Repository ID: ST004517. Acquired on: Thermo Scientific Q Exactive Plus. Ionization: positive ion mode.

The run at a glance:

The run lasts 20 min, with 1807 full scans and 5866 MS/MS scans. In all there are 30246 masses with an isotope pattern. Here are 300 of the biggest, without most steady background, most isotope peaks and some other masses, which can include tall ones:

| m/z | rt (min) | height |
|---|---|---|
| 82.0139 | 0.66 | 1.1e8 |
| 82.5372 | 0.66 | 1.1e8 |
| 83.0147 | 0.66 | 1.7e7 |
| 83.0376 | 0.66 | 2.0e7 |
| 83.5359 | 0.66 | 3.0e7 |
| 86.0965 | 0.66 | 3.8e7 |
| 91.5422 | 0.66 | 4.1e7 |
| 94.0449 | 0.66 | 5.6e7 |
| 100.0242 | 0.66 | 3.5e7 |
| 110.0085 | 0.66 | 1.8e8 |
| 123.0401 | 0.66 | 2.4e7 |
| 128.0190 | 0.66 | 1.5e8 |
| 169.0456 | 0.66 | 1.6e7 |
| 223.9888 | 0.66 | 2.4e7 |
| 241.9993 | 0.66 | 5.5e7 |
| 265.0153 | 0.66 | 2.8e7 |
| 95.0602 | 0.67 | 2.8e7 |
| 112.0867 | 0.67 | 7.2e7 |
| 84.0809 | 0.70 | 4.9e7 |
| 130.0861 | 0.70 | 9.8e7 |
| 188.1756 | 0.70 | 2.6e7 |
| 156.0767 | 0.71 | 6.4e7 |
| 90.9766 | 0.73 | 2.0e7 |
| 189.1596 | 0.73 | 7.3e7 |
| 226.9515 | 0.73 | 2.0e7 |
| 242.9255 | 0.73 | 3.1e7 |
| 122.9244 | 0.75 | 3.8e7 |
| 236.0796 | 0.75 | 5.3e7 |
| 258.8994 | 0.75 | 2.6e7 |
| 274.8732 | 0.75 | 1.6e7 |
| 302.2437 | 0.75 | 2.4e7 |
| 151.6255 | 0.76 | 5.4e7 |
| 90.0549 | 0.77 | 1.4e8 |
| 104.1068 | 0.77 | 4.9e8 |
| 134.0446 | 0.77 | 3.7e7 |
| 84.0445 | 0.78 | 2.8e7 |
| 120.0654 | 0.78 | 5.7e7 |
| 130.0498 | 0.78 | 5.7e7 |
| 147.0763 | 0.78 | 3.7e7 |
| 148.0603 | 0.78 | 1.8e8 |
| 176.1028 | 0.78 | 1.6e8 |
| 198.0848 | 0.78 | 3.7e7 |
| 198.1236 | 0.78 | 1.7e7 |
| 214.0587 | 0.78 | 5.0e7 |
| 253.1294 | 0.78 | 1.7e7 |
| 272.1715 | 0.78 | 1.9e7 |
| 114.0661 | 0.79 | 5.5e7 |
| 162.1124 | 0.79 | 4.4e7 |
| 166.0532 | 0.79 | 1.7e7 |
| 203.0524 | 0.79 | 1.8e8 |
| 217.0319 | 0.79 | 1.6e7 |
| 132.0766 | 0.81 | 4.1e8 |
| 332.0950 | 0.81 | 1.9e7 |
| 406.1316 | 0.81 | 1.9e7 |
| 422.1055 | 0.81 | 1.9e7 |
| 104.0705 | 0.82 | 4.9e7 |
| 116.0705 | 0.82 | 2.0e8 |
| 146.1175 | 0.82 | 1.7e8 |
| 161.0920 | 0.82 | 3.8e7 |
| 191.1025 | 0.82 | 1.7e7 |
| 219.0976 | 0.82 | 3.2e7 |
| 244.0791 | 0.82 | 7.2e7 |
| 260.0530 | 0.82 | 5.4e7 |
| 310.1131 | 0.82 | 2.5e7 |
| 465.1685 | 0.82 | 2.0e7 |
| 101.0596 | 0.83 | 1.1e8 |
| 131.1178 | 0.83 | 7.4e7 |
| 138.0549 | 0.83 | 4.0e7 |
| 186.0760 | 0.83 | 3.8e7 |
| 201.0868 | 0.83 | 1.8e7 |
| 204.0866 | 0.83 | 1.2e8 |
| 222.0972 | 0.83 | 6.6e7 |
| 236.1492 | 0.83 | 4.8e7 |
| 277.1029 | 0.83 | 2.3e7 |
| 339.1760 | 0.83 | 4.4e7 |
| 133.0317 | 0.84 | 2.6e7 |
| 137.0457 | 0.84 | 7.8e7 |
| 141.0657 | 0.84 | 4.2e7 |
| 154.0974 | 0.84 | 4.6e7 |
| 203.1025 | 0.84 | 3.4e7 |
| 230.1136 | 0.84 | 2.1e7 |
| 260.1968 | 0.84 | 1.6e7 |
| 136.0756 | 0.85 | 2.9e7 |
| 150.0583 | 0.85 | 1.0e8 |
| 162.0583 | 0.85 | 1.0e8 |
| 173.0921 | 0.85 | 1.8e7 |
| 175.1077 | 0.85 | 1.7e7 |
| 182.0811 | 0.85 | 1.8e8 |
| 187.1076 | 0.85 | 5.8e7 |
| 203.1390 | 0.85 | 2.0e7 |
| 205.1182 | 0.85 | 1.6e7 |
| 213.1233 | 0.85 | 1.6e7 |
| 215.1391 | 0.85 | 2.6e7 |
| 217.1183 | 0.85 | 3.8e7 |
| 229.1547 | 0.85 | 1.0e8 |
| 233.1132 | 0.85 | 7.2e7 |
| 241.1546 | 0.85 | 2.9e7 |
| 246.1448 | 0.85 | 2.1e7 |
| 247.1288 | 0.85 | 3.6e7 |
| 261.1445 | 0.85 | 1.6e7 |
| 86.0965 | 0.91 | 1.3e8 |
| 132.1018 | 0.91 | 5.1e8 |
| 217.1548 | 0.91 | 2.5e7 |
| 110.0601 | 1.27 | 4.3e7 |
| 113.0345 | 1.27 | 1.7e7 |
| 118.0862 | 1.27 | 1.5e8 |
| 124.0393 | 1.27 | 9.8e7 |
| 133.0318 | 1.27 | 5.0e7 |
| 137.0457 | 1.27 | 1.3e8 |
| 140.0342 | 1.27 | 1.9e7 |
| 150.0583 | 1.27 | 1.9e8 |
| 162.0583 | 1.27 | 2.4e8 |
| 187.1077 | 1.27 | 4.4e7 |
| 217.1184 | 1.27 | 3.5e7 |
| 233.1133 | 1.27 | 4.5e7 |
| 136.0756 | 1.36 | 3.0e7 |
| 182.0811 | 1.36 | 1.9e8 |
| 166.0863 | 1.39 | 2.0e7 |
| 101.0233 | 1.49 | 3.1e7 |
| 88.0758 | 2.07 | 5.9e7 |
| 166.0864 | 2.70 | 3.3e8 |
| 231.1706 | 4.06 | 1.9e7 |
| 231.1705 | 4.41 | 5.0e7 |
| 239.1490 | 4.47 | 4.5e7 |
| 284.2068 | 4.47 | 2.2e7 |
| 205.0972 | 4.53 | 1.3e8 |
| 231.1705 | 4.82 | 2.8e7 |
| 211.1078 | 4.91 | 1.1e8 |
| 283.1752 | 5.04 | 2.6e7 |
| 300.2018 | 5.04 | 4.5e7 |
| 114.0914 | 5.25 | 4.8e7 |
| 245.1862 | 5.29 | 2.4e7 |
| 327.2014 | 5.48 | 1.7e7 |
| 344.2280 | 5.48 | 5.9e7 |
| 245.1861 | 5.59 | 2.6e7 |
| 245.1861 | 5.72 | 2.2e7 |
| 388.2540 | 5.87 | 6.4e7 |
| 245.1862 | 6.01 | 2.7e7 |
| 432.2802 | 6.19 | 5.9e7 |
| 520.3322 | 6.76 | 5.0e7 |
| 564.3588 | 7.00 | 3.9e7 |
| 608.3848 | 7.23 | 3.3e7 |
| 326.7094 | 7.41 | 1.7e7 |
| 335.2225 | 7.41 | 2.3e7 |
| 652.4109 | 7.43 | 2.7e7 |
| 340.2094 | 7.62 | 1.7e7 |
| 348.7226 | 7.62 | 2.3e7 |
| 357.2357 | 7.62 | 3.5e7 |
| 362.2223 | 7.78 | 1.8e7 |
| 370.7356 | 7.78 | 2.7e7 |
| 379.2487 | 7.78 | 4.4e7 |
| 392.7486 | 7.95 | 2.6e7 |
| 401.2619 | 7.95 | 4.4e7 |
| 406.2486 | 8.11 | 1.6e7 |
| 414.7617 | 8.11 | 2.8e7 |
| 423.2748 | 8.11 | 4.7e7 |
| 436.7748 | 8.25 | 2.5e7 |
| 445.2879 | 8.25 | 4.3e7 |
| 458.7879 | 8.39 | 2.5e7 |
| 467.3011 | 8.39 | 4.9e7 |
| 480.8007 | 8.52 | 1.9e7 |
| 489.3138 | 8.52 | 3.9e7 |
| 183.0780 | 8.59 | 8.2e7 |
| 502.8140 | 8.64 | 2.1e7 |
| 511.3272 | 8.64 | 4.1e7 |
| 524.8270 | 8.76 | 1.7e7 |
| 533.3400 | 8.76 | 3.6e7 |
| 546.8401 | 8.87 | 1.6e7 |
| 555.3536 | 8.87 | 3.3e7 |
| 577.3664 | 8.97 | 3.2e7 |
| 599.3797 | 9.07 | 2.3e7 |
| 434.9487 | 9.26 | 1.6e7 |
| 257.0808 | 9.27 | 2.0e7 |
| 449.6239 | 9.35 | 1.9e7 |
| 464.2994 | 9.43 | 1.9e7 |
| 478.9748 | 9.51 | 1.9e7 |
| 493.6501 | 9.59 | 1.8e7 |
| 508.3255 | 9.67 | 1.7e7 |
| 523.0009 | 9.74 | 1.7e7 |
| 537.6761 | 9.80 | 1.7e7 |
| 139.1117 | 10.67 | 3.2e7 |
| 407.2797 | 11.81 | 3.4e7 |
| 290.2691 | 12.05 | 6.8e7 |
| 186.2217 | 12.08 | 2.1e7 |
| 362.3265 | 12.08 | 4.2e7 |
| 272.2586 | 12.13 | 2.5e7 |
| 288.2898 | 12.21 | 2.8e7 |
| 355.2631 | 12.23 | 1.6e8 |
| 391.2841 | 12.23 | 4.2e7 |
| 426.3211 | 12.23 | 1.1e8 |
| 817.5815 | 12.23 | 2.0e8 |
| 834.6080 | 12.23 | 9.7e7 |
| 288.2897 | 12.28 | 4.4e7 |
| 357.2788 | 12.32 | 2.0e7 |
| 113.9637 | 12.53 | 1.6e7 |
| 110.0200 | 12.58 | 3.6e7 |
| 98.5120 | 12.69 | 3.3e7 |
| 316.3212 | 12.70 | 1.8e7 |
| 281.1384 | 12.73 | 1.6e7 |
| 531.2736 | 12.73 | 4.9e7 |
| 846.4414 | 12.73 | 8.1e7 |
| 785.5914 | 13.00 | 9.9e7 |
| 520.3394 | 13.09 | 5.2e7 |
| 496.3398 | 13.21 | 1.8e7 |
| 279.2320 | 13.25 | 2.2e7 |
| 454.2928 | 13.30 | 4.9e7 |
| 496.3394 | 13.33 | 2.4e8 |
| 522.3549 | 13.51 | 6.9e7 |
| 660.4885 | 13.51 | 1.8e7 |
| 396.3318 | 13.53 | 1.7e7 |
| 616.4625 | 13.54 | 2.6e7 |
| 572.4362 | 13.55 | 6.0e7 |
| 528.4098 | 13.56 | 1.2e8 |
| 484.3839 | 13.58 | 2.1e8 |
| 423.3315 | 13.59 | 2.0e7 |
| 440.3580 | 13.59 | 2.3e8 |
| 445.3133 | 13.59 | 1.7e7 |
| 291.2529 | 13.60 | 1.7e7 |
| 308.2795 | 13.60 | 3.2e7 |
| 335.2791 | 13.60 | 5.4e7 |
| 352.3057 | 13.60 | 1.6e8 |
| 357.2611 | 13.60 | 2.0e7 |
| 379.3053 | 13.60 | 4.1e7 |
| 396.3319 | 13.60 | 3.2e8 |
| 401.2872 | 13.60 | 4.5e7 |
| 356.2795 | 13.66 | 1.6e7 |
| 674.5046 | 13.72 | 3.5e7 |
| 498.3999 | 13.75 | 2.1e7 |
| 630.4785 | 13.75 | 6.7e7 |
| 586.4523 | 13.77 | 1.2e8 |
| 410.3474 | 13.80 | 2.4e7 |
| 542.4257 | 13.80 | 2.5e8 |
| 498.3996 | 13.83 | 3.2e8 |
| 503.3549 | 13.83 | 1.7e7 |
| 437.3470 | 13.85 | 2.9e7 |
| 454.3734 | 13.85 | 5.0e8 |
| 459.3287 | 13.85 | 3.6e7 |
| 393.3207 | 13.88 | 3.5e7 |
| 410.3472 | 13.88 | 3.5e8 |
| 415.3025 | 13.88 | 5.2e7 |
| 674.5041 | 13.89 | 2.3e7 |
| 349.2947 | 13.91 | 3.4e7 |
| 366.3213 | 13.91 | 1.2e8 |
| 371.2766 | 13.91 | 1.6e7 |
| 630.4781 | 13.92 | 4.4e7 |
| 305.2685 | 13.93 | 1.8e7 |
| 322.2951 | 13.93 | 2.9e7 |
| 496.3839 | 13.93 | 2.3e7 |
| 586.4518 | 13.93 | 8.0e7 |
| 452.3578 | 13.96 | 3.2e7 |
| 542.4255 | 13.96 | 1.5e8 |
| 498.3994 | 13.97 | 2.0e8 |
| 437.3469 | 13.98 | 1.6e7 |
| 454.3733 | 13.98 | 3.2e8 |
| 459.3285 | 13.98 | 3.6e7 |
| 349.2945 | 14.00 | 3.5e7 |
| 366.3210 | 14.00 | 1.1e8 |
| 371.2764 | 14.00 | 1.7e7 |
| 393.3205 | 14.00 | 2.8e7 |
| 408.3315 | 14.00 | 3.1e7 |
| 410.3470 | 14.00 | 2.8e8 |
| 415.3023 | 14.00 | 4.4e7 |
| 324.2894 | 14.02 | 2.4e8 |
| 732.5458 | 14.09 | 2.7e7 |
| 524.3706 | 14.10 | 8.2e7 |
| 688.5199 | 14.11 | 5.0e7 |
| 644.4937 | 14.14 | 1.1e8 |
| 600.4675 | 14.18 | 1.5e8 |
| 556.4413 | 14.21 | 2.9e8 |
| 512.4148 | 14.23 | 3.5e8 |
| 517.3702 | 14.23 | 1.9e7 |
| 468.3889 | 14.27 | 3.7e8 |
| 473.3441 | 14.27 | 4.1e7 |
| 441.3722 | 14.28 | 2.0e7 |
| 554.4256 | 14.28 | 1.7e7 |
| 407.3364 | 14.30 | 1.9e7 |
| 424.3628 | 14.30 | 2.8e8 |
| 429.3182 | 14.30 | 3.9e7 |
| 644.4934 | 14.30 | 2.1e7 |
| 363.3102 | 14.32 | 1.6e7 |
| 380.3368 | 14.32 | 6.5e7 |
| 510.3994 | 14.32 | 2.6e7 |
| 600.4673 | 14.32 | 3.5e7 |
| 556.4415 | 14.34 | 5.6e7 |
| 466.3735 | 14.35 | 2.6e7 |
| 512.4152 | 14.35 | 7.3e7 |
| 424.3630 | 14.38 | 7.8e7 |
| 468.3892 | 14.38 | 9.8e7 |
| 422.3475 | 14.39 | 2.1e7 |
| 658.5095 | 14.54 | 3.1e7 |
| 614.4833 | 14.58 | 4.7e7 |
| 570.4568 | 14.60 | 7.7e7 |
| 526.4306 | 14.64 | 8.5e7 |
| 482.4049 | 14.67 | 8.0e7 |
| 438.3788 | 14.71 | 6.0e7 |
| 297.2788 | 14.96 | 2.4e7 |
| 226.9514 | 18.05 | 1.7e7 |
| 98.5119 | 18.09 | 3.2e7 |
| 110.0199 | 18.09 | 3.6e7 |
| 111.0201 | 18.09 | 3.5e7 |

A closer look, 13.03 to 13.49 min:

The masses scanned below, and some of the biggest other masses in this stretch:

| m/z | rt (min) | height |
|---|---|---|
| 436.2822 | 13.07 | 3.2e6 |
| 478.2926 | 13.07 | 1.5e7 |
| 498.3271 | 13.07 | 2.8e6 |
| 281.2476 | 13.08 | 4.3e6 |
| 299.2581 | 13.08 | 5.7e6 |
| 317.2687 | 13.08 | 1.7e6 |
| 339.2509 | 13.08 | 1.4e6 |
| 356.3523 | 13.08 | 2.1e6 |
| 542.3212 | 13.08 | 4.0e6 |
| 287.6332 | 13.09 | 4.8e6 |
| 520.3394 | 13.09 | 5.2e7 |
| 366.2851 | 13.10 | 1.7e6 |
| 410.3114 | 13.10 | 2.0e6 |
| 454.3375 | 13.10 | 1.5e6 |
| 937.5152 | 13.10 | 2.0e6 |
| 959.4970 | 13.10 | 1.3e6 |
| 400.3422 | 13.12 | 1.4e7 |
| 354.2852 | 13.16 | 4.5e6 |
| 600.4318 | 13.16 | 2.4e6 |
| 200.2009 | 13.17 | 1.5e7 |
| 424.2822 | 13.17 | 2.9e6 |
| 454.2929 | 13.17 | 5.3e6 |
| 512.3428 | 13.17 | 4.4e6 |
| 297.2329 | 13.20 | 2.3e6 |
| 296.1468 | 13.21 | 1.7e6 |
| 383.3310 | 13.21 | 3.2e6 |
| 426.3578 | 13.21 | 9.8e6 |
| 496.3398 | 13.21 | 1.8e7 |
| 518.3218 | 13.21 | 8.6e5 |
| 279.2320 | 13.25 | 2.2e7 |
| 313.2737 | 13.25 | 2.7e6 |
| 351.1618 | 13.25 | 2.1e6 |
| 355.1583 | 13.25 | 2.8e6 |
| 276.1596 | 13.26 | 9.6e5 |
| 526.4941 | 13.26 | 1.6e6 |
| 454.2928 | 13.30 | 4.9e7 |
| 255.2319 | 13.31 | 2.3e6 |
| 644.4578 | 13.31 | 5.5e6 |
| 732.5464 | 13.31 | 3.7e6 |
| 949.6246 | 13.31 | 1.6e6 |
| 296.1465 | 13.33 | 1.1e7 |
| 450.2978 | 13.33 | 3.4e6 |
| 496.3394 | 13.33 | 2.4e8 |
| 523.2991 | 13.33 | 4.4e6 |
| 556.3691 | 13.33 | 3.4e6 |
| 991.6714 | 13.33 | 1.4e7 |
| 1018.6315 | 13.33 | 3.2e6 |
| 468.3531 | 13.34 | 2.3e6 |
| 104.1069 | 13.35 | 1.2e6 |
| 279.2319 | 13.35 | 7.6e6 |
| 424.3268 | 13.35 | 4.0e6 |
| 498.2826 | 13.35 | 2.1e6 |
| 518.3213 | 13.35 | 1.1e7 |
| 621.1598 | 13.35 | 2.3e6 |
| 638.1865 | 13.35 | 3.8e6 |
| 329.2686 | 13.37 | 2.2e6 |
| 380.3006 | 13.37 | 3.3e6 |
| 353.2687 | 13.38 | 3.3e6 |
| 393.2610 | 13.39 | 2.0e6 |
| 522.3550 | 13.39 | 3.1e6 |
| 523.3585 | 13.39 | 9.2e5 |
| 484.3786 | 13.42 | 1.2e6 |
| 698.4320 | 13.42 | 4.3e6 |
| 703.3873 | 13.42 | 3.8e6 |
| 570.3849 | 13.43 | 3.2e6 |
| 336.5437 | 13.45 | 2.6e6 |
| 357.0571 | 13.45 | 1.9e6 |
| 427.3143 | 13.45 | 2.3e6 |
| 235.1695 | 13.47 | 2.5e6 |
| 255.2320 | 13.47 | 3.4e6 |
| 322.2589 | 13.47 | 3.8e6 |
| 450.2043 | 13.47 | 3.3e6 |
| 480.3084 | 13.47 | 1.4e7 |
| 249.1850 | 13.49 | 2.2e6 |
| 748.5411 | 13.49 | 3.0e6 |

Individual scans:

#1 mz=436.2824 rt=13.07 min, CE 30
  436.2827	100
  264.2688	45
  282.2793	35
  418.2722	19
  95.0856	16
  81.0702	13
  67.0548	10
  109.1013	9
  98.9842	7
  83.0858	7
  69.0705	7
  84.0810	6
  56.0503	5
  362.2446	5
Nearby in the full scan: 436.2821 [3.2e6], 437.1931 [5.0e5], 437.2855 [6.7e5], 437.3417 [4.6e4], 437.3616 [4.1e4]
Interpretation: Probably LPE O-16:2, C21H42NO6P, as [M+H]+. (p = 0.75).
Fragment ions:
  m/z 56.0503 C3H6N+
  m/z 67.0548 C5H7+
  m/z 69.0705 C5H9+
  m/z 81.0702 C6H9+
  m/z 83.0858 C6H11+
  m/z 84.0810 C5H10N+
  m/z 95.0856 C7H11+
  m/z 98.9842 H4O4P+
  m/z 109.1013 C8H13+
  m/z 264.2688 C18H34N+ (C3H9O6P lost)
  m/z 282.2793 C18H36NO+ (C3H7O5P lost)
  m/z 362.2446 C18H37NO4P+ (C3H6O2 lost)
  m/z 418.2722 C21H41NO5P+ (H2O lost)
  m/z 436.2827 precursor

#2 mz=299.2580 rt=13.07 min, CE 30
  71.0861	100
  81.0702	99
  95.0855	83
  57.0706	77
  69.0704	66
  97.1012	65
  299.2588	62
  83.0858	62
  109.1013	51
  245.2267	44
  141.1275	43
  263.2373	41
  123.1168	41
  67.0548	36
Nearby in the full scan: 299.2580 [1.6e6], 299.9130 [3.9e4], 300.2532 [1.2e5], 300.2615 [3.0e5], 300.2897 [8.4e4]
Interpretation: Precursor ion composition C18H35O3+; no structure assigned.
Fragment ions:
  m/z 57.0706 C4H9+
  m/z 67.0548 C5H7+
  m/z 69.0704 C5H9+
  m/z 71.0861 C5H11+
  m/z 81.0702 C6H9+
  m/z 83.0858 C6H11+
  m/z 95.0855 C7H11+
  m/z 97.1012 C7H13+
  m/z 109.1013 C8H13+ (C10H22O3 lost)
  m/z 123.1168 C9H15+ (C9H20O3 lost)
  m/z 141.1275 C9H17O+ (C9H18O2 lost)
  m/z 245.2267 C18H29+ (3 H2O lost)
  m/z 263.2373 C18H31O+ (2 H2O lost)
  m/z 299.2588 precursor

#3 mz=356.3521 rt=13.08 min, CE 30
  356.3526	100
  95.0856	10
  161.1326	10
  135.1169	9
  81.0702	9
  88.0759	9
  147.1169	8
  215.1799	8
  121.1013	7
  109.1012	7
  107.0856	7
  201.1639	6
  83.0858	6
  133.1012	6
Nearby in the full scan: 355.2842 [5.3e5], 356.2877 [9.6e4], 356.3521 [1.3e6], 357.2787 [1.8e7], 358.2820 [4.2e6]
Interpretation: Best ion formula, uncertain: C22H46NO2+. (p = 0.52).
Fragment ions:
  m/z 81.0702 C6H9+
  m/z 83.0858 C6H11+
  m/z 88.0759 C4H10NO+
  m/z 95.0856 C7H11+
  m/z 107.0856 C8H11+
  m/z 109.1012 C8H13+
  m/z 121.1013 C9H13+
  m/z 135.1169 C10H15+
  m/z 147.1169 C11H15+
  m/z 161.1326 C12H17+
  m/z 356.3526 precursor

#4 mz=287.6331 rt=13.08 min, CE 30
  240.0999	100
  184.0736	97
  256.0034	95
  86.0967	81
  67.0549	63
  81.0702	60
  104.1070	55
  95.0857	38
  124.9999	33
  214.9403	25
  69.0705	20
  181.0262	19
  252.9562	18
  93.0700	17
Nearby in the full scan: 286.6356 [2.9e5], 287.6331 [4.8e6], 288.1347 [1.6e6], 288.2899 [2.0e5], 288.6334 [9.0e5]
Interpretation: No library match. No formula scored well. Fragments with one fitting formula: 86.0967 C5H12N+, 81.0702 C6H9+, 69.0705 C5H9+.

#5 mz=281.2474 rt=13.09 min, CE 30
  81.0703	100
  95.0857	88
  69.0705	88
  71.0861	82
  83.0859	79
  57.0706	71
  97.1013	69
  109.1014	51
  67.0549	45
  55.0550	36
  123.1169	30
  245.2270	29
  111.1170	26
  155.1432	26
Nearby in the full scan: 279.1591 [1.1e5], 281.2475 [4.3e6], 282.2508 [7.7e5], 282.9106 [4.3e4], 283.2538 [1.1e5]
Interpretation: The ion is C18H33O2+. (p = 1.00). Likely class: Fatty Acyls.
Fragment ions:
  m/z 55.0550 C4H7+
  m/z 57.0706 C4H9+
  m/z 67.0549 C5H7+
  m/z 69.0705 C5H9+
  m/z 71.0861 C5H11+
  m/z 81.0703 C6H9+
  m/z 83.0859 C6H11+ (C12H22O2 lost)
  m/z 95.0857 C7H11+ (C11H22O2 lost)
  m/z 97.1013 C7H13+ (C11H20O2 lost)
  m/z 109.1014 C8H13+ (C10H20O2 lost)
  m/z 111.1170 C8H15+ (C10H18O2 lost)
  m/z 123.1169 C9H15+ (C9H18O2 lost)
  m/z 155.1432 C10H19O+ (C8H14O lost)
  m/z 245.2270 C18H29+ (2 H2O lost)

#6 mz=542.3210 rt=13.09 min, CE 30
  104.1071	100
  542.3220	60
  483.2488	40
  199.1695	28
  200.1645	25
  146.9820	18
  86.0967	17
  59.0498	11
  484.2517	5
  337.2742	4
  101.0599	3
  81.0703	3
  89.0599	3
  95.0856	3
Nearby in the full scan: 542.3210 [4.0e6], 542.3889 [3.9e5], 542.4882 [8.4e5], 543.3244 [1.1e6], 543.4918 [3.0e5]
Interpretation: Ion C26H50NNaO7P+, likely [M+Na]+ of C26H50NO7P; structure open. (p = 0.94).
Fragment ions:
  m/z 59.0498 C3H7O+
  m/z 86.0967 C5H12N+
  m/z 104.1071 C5H14NO+
  m/z 146.9820 C2H5NaO4P+
  m/z 199.1695 C12H23O2+
  m/z 200.1645 C11H22NO2+
  m/z 337.2742 C21H37O3+
  m/z 483.2488 C23H41NaO7P+ (C3H9N lost)
  m/z 542.3220 precursor

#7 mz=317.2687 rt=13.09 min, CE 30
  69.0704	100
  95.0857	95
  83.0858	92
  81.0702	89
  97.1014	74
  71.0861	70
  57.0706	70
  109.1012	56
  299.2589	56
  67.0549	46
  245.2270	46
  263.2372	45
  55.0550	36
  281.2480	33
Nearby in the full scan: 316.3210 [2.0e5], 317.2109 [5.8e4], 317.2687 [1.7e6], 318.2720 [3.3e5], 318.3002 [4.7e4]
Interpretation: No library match. No formula scored well. Losses from the precursor: H2O to 299.2589, 2 H2O to 281.2480, 3 H2O to 263.2372. Fragments with one fitting formula: 109.1012 C8H13+, 97.1014 C7H13+, 95.0857 C7H11+, 83.0858 C6H11+, 81.0702 C6H9+, 71.0861 C5H11+, 69.0704 C5H9+, 67.0549 C5H7+.

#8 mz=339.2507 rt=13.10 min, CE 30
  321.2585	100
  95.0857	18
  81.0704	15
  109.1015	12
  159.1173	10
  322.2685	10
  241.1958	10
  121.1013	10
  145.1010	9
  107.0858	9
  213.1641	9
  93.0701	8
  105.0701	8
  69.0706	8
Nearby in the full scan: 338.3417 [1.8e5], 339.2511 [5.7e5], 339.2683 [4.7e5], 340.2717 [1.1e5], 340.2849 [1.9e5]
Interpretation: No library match. No formula scored well. Fragments with one fitting formula: 121.1013 C9H13+, 109.1015 C8H13+, 107.0858 C8H11+, 105.0701 C8H9+, 95.0857 C7H11+, 93.0701 C7H9+, 81.0704 C6H9+.

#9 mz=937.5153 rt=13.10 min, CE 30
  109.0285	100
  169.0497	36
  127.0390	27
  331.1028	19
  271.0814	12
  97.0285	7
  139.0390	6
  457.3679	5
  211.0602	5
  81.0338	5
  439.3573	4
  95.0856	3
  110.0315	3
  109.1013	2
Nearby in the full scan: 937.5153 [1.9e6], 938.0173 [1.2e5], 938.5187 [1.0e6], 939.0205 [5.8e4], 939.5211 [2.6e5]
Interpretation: Ion C49H77O17+, likely [M+H]+ of C49H76O17; structure open. (p = 0.84).
Fragment ions:
  m/z 81.0338 C5H5O+
  m/z 97.0285 C5H5O2+
  m/z 109.0285 C6H5O2+
  m/z 127.0390 C6H7O3+
  m/z 139.0390 C7H7O3+
  m/z 169.0497 C8H9O4+
  m/z 211.0602 C10H11O5+
  m/z 271.0814 C12H15O7+
  m/z 331.1028 C14H19O9+
  m/z 457.3679 C30H49O3+

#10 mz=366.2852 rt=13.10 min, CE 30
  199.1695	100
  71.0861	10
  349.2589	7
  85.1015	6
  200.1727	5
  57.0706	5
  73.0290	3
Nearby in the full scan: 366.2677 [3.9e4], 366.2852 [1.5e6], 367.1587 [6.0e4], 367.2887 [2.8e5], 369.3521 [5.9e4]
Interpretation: Ion C18H40NO6+, likely [M+NH4]+ of C18H36O6; structure open. (p = 0.98).
Structure candidates for C18H36O6 [M+NH4]+, most likely first:
  2-[2-[2-(2-hydroxyethoxy)ethoxy]ethoxy]ethyl decanoate, CCCCCCCCCC(=O)OCCOCCOCCOCCO, p=0.43
  something else, p=0.57
Fragment ions:
  m/z 57.0706 C4H9+
  m/z 71.0861 C5H11+
  m/z 85.1015 C6H13+
  m/z 199.1695 C12H23O2+
  m/z 349.2589 C18H37O6+ (NH3 lost)

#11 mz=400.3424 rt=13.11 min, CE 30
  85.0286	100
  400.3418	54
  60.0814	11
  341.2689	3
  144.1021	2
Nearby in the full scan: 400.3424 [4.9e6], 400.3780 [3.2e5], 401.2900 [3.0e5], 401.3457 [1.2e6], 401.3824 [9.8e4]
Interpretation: The ion is C23H46NO4+. (p = 1.00). Likely class: Fatty Acyls.
Fragment ions:
  m/z 60.0814 C3H10N+
  m/z 85.0286 C4H5O2+
  m/z 400.3418 precursor

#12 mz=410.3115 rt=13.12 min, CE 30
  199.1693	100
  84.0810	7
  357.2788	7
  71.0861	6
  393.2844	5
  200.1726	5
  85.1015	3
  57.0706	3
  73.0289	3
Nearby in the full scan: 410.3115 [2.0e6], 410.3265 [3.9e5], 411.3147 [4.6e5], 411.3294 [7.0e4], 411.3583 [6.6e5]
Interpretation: The ion is C20H44NO7+. (p = 0.99). Likely class: Fatty Acyls.
Fragment ions:
  m/z 71.0861 C5H11+
  m/z 199.1693 C12H23O2+
  m/z 393.2844 C20H41O7+ (NH3 lost)

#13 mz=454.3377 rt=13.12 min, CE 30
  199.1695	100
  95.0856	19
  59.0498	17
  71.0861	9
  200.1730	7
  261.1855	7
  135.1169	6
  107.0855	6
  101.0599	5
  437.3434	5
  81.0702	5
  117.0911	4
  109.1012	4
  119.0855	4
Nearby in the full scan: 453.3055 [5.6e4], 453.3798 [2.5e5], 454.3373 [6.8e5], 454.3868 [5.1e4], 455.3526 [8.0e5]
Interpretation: Ion C22H48NO8+, likely [M+NH4]+ of C22H44O8; structure open. (p = 0.94).
Structure candidates for C22H44O8 [M+NH4]+, most likely first:
  CCCCCCCCCC(=O)OCCOCCOCCOCCOCCOCCO, p=0.44
  something else, p=0.56
Fragment ions:
  m/z 59.0498 C3H7O+
  m/z 71.0861 C5H11+
  m/z 81.0702 C6H9+
  m/z 95.0856 C7H11+
  m/z 101.0599 C5H9O2+
  m/z 107.0855 C8H11+
  m/z 109.1012 C8H13+
  m/z 117.0911 C6H13O2+
  m/z 119.0855 C9H11+
  m/z 135.1169 C10H15+
  m/z 199.1695 C12H23O2+

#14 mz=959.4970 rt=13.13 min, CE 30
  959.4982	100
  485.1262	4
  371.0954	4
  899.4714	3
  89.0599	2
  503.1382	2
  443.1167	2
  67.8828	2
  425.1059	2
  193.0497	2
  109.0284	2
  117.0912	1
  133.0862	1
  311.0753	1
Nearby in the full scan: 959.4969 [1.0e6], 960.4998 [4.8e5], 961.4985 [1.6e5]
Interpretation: Elutes with scan 9, and the two masses fit one molecule, C49H76O17, as [M+H]+ there and [M+Na]+ here. The ion is then C49H76NaO17+.
Fragment ions:
  m/z 89.0599 C4H9O2+
  m/z 109.0284 C6H5O2+
  m/z 117.0912 C6H13O2+
  m/z 193.0497 C10H9O4+
  m/z 311.0753 C14H15O8+
  m/z 371.0954 C14H20NaO10+
  m/z 425.1059 C17H22NaO11+
  m/z 443.1167 C17H24NaO12+
  m/z 485.1262 C19H26NaO13+
  m/z 959.4982 precursor

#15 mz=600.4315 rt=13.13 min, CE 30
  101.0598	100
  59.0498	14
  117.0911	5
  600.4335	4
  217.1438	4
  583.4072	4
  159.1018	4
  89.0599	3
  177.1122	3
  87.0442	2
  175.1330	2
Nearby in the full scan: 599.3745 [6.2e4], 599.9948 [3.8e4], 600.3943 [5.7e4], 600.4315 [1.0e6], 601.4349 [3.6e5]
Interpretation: Best ion formula, uncertain: C29H62NO11+. (p = 0.68).
Structure candidates for C29H58O11 [M+NH4]+, most likely first:
  CC(=O)OCC(C)OCC(C)OCC(C)OCC(C)OCC(C)OCC(C)OCC(C)OCC(C)OCC(C)O (in silico), p=0.09
  CCC(=O)OCCOCC(C)OCC(C)OCC(C)OCC(C)OCC(C)OCC(C)OCC(C)OCC(C)O (in silico), p=0.04
  something else, p=0.87
Fragment ions:
  m/z 59.0498 C3H7O+
  m/z 101.0598 C5H9O2+
  m/z 117.0911 C6H13O2+
  m/z 217.1438 C11H21O4+
  m/z 600.4335 precursor

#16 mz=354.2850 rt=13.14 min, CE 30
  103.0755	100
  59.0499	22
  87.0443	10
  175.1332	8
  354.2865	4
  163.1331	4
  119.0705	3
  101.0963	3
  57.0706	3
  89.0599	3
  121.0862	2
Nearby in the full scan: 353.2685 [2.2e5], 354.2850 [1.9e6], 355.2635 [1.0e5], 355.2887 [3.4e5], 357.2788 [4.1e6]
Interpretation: Ion C17H40NO6+, likely [M+NH4]+ of C17H36O6; structure open. (p = 0.95). Likely class: Organooxygen compounds.
Structure candidates for C17H36O6 [M+NH4]+, most likely first:
  CCCCOCCOCCOCOCCOCCOCCCC, p=0.42
  something else, p=0.58
Fragment ions:
  m/z 59.0499 C3H7O+
  m/z 87.0443 C4H7O2+
  m/z 103.0755 C5H11O2+
  m/z 175.1332 C9H19O3+
  m/z 354.2865 precursor

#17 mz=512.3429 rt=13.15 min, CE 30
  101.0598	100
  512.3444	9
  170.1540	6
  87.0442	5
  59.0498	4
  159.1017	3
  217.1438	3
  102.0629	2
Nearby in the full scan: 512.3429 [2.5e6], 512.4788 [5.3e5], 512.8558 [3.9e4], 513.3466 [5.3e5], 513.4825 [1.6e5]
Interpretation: Ion C24H50NO10+; neutral C24H46O10, RDBE 2; structure open.
Fragment ions:
  m/z 59.0498 C3H7O+
  m/z 87.0442 C4H7O2+
  m/z 101.0598 C5H9O2+
  m/z 170.1540 C10H20NO+
  m/z 512.3444 precursor

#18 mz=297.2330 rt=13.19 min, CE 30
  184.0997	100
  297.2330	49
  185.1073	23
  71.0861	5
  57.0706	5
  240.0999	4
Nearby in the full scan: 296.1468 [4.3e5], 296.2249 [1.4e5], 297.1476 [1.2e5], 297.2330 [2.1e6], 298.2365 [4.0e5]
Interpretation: [M+H]+ of C20H28N2; a weak lead is N-(1-Methylheptyl)-N'-phenyl-1,4-benzenediamine, CCCCCCC(C)Nc1ccc(Nc2ccccc2)cc1 or something close to it. (p = 0.68). Likely class: Organonitrogen compounds.
Structure candidates for C20H28N2 [M+H]+, most likely first:
  N-(1-Methylheptyl)-N'-phenyl-1,4-benzenediamine, CCCCCCC(C)Nc1ccc(Nc2ccccc2)cc1, p=0.37
  1-N-(2-ethylhexyl)-4-N-phenylbenzene-1,4-diamine, CCCCC(CC)CNc1ccc(Nc2ccccc2)cc1, p=0.09
  1-N-octyl-4-N-phenylbenzene-1,4-diamine, CCCCCCCCNc1ccc(Nc2ccccc2)cc1, p=0.04
  something else, p=0.50
Fragment ions:
  m/z 57.0706 C4H9+
  m/z 71.0861 C5H11+
  m/z 184.0997 C12H12N2+•
  m/z 185.1073 C12H13N2+ (C8H16 lost)
  m/z 297.2330 precursor

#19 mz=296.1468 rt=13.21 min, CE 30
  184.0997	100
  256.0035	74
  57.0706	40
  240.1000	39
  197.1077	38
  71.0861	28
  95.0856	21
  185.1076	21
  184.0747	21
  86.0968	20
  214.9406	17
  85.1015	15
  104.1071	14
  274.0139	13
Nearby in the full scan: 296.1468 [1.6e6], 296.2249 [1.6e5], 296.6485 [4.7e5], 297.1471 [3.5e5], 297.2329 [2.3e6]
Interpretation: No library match. No formula scored well. Fragments with one fitting formula: 104.1071 C5H14NO+, 95.0856 C7H11+, 86.0968 C5H12N+, 85.1015 C6H13+, 71.0861 C5H11+.

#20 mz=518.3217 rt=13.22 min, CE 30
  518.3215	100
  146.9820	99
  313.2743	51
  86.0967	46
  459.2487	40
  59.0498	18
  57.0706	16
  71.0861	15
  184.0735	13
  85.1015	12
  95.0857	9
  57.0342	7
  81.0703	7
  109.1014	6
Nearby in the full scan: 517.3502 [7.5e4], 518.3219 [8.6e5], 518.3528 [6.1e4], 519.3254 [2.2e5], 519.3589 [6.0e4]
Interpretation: Probably LPC 16:0, C24H50NO7P, as [M+Na]+. (p = 0.71).
Fragment ions:
  m/z 57.0342 C3H5O+
  m/z 57.0706 C4H9+
  m/z 59.0498 C3H7O+
  m/z 71.0861 C5H11+
  m/z 81.0703 C6H9+
  m/z 85.1015 C6H13+
  m/z 86.0967 C5H12N+
  m/z 95.0857 C7H11+
  m/z 109.1014 C8H13+
  m/z 146.9820 C2H5NaO4P+
  m/z 313.2743 C19H37O3+
  m/z 459.2487 C21H41NaO7P+ (C3H9N lost)
  m/z 518.3215 precursor

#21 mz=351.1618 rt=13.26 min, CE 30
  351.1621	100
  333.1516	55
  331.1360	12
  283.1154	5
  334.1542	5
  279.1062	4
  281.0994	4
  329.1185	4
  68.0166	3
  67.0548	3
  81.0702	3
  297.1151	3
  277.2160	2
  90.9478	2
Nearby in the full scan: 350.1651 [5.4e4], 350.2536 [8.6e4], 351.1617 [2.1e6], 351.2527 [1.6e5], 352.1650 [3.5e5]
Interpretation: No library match. Formula candidates: C19H27O4S+, score 0.13; C13H28N4O3PS+, score 0.09. Losses from the precursor: H2O to 333.1516.

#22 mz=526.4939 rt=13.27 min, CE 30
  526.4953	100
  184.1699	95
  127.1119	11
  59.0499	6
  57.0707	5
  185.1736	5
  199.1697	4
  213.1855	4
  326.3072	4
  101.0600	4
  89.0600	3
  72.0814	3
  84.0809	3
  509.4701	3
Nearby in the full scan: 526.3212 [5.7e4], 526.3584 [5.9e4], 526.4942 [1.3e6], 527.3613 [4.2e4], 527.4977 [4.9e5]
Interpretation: Best ion formula, uncertain: C31H64N3O3+. (p = 0.70).
Structure candidates for C31H63N3O3 [M+H]+, most likely first:
  CCCCCCCC(=O)NCCCNCCCCNC(=O)CCCCCCCCCCCCCCCO (in silico), p=0.06
  CCCCCCCCCCCCCC(O)CC(=O)NCCCCNCCCNC(=O)CCCCCCC (in silico), p=0.04
  something else, p=0.90
Fragment ions:
  m/z 57.0707 C4H9+
  m/z 59.0499 C3H7O+
  m/z 101.0600 C5H9O2+
  m/z 127.1119 C8H15O+
  m/z 184.1699 C11H22NO+
  m/z 199.1697 C12H23O2+
  m/z 213.1855 C13H25O2+
  m/z 526.4953 precursor

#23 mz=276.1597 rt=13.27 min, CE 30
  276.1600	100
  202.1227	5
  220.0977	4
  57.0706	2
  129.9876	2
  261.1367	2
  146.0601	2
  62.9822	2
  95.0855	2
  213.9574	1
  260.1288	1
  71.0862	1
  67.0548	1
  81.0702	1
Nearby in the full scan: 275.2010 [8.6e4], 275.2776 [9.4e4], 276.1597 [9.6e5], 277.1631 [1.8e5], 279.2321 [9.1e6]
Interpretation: Best ion formula, uncertain: C16H22NO3+. (p = 0.89).
Fragment ions:
  m/z 57.0706 C4H9+
  m/z 67.0548 C5H7+
  m/z 71.0862 C5H11+
  m/z 81.0702 C6H9+ (C10H13NO3 lost)
  m/z 95.0855 C7H11+ (C9H11NO3 lost)
  m/z 146.0601 C9H8NO+ (C7H14O2 lost)
  m/z 202.1227 C13H16NO+ (C3H6O2 lost)
  m/z 220.0977 C12H14NO3+ (C4H8 lost)
  m/z 260.1288 C15H18NO3+ (CH4 lost)
  m/z 261.1367 C15H19NO3+•
  m/z 276.1600 precursor

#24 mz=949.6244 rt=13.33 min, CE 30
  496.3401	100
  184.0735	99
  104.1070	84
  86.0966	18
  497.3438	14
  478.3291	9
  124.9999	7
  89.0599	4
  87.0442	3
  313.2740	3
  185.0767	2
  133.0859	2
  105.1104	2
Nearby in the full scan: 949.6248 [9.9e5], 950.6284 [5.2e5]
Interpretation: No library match. No formula scored well. Fragments with one fitting formula: 104.1070 C5H14NO+, 86.0966 C5H12N+.

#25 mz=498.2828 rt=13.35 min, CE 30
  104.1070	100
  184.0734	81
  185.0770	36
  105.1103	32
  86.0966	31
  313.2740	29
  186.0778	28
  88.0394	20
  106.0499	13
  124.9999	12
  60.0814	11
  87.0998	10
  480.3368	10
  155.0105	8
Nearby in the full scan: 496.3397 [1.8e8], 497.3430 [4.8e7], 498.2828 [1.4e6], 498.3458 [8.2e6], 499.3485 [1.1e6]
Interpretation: Tentatively the lipid LPS 16:0 (C22H44NO9P, [M+H]+). A better scan would help confirm this. (p = 0.57) The spectrum may be mixed.
Fragment ions:
  m/z 60.0814 C3H10N+
  m/z 86.0966 C5H12N+
  m/z 88.0394 C3H6NO2+
  m/z 104.1070 C5H14NO+
  m/z 106.0499 C3H8NO3+
  m/z 124.9999 C2H6O4P+
  m/z 155.0105 C3H8O5P+
  m/z 184.0734 C5H15NO4P+
  m/z 313.2740 C19H37O3+ (C3H8NO6P lost)

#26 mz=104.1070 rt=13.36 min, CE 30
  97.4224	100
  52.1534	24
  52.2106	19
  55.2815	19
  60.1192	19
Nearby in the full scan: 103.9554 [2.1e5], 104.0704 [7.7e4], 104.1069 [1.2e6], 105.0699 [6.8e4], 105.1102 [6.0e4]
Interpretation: Best ion formula, uncertain: C5H14NO+. May be an in-source fragment. Some main peaks are unassigned, so the spectrum may be mixed.

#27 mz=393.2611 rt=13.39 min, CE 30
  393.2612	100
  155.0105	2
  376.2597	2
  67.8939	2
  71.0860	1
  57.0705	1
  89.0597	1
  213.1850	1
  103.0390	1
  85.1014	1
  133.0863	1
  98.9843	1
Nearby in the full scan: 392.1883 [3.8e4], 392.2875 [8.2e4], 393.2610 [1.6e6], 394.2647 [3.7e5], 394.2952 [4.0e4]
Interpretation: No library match. No formula scored well. Fragments with one fitting formula: 103.0390 C4H7O3+, 89.0597 C4H9O2+, 85.1014 C6H13+, 71.0860 C5H11+, 57.0705 C4H9+.

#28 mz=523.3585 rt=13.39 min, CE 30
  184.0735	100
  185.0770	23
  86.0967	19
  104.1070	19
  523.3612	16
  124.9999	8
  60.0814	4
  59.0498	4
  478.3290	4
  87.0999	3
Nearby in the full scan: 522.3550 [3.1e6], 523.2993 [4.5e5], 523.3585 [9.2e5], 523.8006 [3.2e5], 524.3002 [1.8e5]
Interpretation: The ion is C26H53NO7P+. (p = 0.98) Likely class: Glycerophospholipids. The selected precursor is its M+1 isotope peak.

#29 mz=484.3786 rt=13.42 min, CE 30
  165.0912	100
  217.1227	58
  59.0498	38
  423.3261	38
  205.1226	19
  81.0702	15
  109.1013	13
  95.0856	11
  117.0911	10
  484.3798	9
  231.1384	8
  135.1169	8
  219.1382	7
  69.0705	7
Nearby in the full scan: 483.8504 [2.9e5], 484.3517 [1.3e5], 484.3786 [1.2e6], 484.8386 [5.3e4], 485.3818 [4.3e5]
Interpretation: Best ion formula, uncertain: C31H50NO3+. (p = 0.67).
Fragment ions:
  m/z 59.0498 C3H7O+
  m/z 69.0705 C5H9+
  m/z 81.0702 C6H9+
  m/z 95.0856 C7H11+
  m/z 109.1013 C8H13+
  m/z 117.0911 C6H13O2+
  m/z 135.1169 C10H15+
  m/z 165.0912 C10H13O2+
  m/z 205.1226 C13H17O2+
  m/z 217.1227 C14H17O2+
  m/z 219.1382 C14H19O2+
  m/z 231.1384 C15H19O2+
  m/z 423.3261 C29H43O2+ (C2H7NO lost)
  m/z 484.3798 precursor

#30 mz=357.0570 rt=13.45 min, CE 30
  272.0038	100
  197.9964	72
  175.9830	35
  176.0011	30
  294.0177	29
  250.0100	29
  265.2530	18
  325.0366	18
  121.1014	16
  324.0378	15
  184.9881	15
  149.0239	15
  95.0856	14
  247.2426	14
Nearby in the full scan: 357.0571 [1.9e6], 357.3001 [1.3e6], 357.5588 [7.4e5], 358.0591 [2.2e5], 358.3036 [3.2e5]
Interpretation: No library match. No formula scored well. Fragments with one fitting formula: 121.1014 C9H13+, 95.0856 C7H11+. The spectrum may be mixed.

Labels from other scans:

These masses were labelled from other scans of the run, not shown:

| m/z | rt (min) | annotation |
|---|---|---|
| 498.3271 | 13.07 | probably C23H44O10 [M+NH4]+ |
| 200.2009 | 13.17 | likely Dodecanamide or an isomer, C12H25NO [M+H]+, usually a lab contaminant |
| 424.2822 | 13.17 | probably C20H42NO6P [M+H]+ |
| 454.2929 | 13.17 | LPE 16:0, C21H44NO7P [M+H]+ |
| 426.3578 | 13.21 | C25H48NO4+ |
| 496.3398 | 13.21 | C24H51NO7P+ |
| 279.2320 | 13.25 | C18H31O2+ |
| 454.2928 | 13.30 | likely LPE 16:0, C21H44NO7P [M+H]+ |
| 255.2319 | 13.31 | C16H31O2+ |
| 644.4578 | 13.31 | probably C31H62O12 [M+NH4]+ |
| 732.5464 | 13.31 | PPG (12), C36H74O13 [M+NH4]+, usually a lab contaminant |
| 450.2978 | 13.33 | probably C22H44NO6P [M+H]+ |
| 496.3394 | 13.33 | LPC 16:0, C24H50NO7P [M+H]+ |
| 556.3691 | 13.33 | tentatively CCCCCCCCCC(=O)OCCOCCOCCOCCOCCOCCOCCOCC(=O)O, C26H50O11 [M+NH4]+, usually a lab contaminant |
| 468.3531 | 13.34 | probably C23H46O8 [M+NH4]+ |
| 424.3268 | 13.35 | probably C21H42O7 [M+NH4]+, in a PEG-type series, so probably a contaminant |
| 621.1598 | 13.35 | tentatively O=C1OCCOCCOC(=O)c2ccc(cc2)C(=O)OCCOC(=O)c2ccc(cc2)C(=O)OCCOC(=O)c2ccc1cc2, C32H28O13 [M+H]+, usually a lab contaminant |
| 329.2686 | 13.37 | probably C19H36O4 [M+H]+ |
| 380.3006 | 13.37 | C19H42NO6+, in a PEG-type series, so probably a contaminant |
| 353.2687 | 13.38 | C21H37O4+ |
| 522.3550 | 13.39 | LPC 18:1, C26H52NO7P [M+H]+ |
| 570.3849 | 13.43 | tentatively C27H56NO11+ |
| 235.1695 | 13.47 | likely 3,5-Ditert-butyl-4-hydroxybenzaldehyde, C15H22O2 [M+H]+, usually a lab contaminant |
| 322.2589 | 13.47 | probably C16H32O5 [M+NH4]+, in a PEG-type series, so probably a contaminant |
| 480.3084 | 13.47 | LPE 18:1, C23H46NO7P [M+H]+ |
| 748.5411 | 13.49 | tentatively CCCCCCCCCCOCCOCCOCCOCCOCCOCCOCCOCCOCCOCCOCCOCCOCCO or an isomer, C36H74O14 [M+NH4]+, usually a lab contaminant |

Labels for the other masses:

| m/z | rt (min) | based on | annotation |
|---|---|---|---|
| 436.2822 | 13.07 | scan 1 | likely LPE O-16:2, C21H42NO6P [M+H]+ |
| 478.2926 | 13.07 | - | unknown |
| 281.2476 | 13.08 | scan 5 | C18H33O2+ |
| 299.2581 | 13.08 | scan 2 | C18H35O3+ |
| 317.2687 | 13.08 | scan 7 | unknown |
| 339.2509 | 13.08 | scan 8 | unknown |
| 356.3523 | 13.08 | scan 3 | tentatively C22H46NO2+ |
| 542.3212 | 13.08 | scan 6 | probably C26H50NO7P [M+Na]+ |
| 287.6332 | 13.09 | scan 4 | unknown |
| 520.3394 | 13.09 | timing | probably [M+H]+ of the molecule that gives 542.3212 (C26H50NO7P) |
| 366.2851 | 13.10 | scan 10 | probably C18H36O6 [M+NH4]+ |
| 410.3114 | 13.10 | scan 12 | C20H44NO7+ |
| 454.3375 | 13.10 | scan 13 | probably C22H44O8 [M+NH4]+ |
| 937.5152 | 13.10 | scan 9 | probably C49H76O17 [M+H]+ |
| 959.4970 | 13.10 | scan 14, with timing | probably [M+Na]+ of the molecule that gives 937.5152 (C49H76O17) |
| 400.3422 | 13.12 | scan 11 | C23H46NO4+ |
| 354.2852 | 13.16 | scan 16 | probably C17H36O6 [M+NH4]+ |
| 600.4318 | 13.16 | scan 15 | tentatively C29H62NO11+ |
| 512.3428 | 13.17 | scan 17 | C24H50NO10+ |
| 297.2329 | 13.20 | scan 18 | tentatively N-(1-Methylheptyl)-N'-phenyl-1,4-benzenediamine or an isomer, C20H28N2 [M+H]+ |
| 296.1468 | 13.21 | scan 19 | unknown |
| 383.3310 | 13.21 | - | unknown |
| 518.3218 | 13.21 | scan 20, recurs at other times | likely LPC 16:0, C24H50NO7P [M+Na]+ (perhaps background, or a peak's tail) |
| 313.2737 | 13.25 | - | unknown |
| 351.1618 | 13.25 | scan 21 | unknown |
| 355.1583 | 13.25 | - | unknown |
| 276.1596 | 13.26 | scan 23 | tentatively C16H22NO3+ |
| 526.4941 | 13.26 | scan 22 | tentatively C31H64N3O3+ |
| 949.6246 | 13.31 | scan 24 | unknown |
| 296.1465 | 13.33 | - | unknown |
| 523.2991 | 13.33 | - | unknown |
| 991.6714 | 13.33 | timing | probably [2M+H]+ of the molecule that gives 496.3394 (LPC 16:0) |
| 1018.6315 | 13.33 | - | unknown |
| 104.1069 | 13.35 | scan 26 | tentatively C5H14NO+ (the spectrum may be mixed) |
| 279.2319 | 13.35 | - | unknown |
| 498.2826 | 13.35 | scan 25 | tentatively LPS 16:0, C22H44NO9P [M+H]+ (the spectrum may be mixed) |
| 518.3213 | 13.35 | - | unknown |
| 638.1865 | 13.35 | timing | probably [M+NH4]+ of the molecule that gives 621.1598 (C32H28O13), usually a lab contaminant |
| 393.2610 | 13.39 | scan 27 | unknown |
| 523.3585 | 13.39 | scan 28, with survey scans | probably an isotope peak of 522.3550 |
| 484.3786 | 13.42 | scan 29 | tentatively C31H50NO3+ |
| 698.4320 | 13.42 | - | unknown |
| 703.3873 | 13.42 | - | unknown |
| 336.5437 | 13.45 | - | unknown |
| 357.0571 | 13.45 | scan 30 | unknown |
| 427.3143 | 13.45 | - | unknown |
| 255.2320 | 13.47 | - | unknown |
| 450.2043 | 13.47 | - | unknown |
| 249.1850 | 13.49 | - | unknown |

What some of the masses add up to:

- At 13.08 min, 2 masses probably come from one molecule, C26H50NO7P: 542.3212 [M+Na]+ and 520.3394 [M+H]+.
- At 13.10 min, 2 masses probably come from one molecule, C49H76O17: 937.5152 [M+H]+ and 959.4970 [M+Na]+.
- At 13.33 min, 2 masses probably come from one molecule, LPC 16:0 (C24H50NO7P): 496.3394 [M+H]+ and 991.6714 [2M+H]+.
- At 13.35 min, 2 masses probably come from one molecule, tentatively O=C1OCCOCCOC(=O)c2ccc(cc2)C(=O)OCCOC(=O)c2ccc(cc2)C(=O)OCCOC(=O)c2ccc1cc2 (C32H28O13), usually a lab contaminant: 621.1598 [M+H]+ and 638.1865 [M+NH4]+.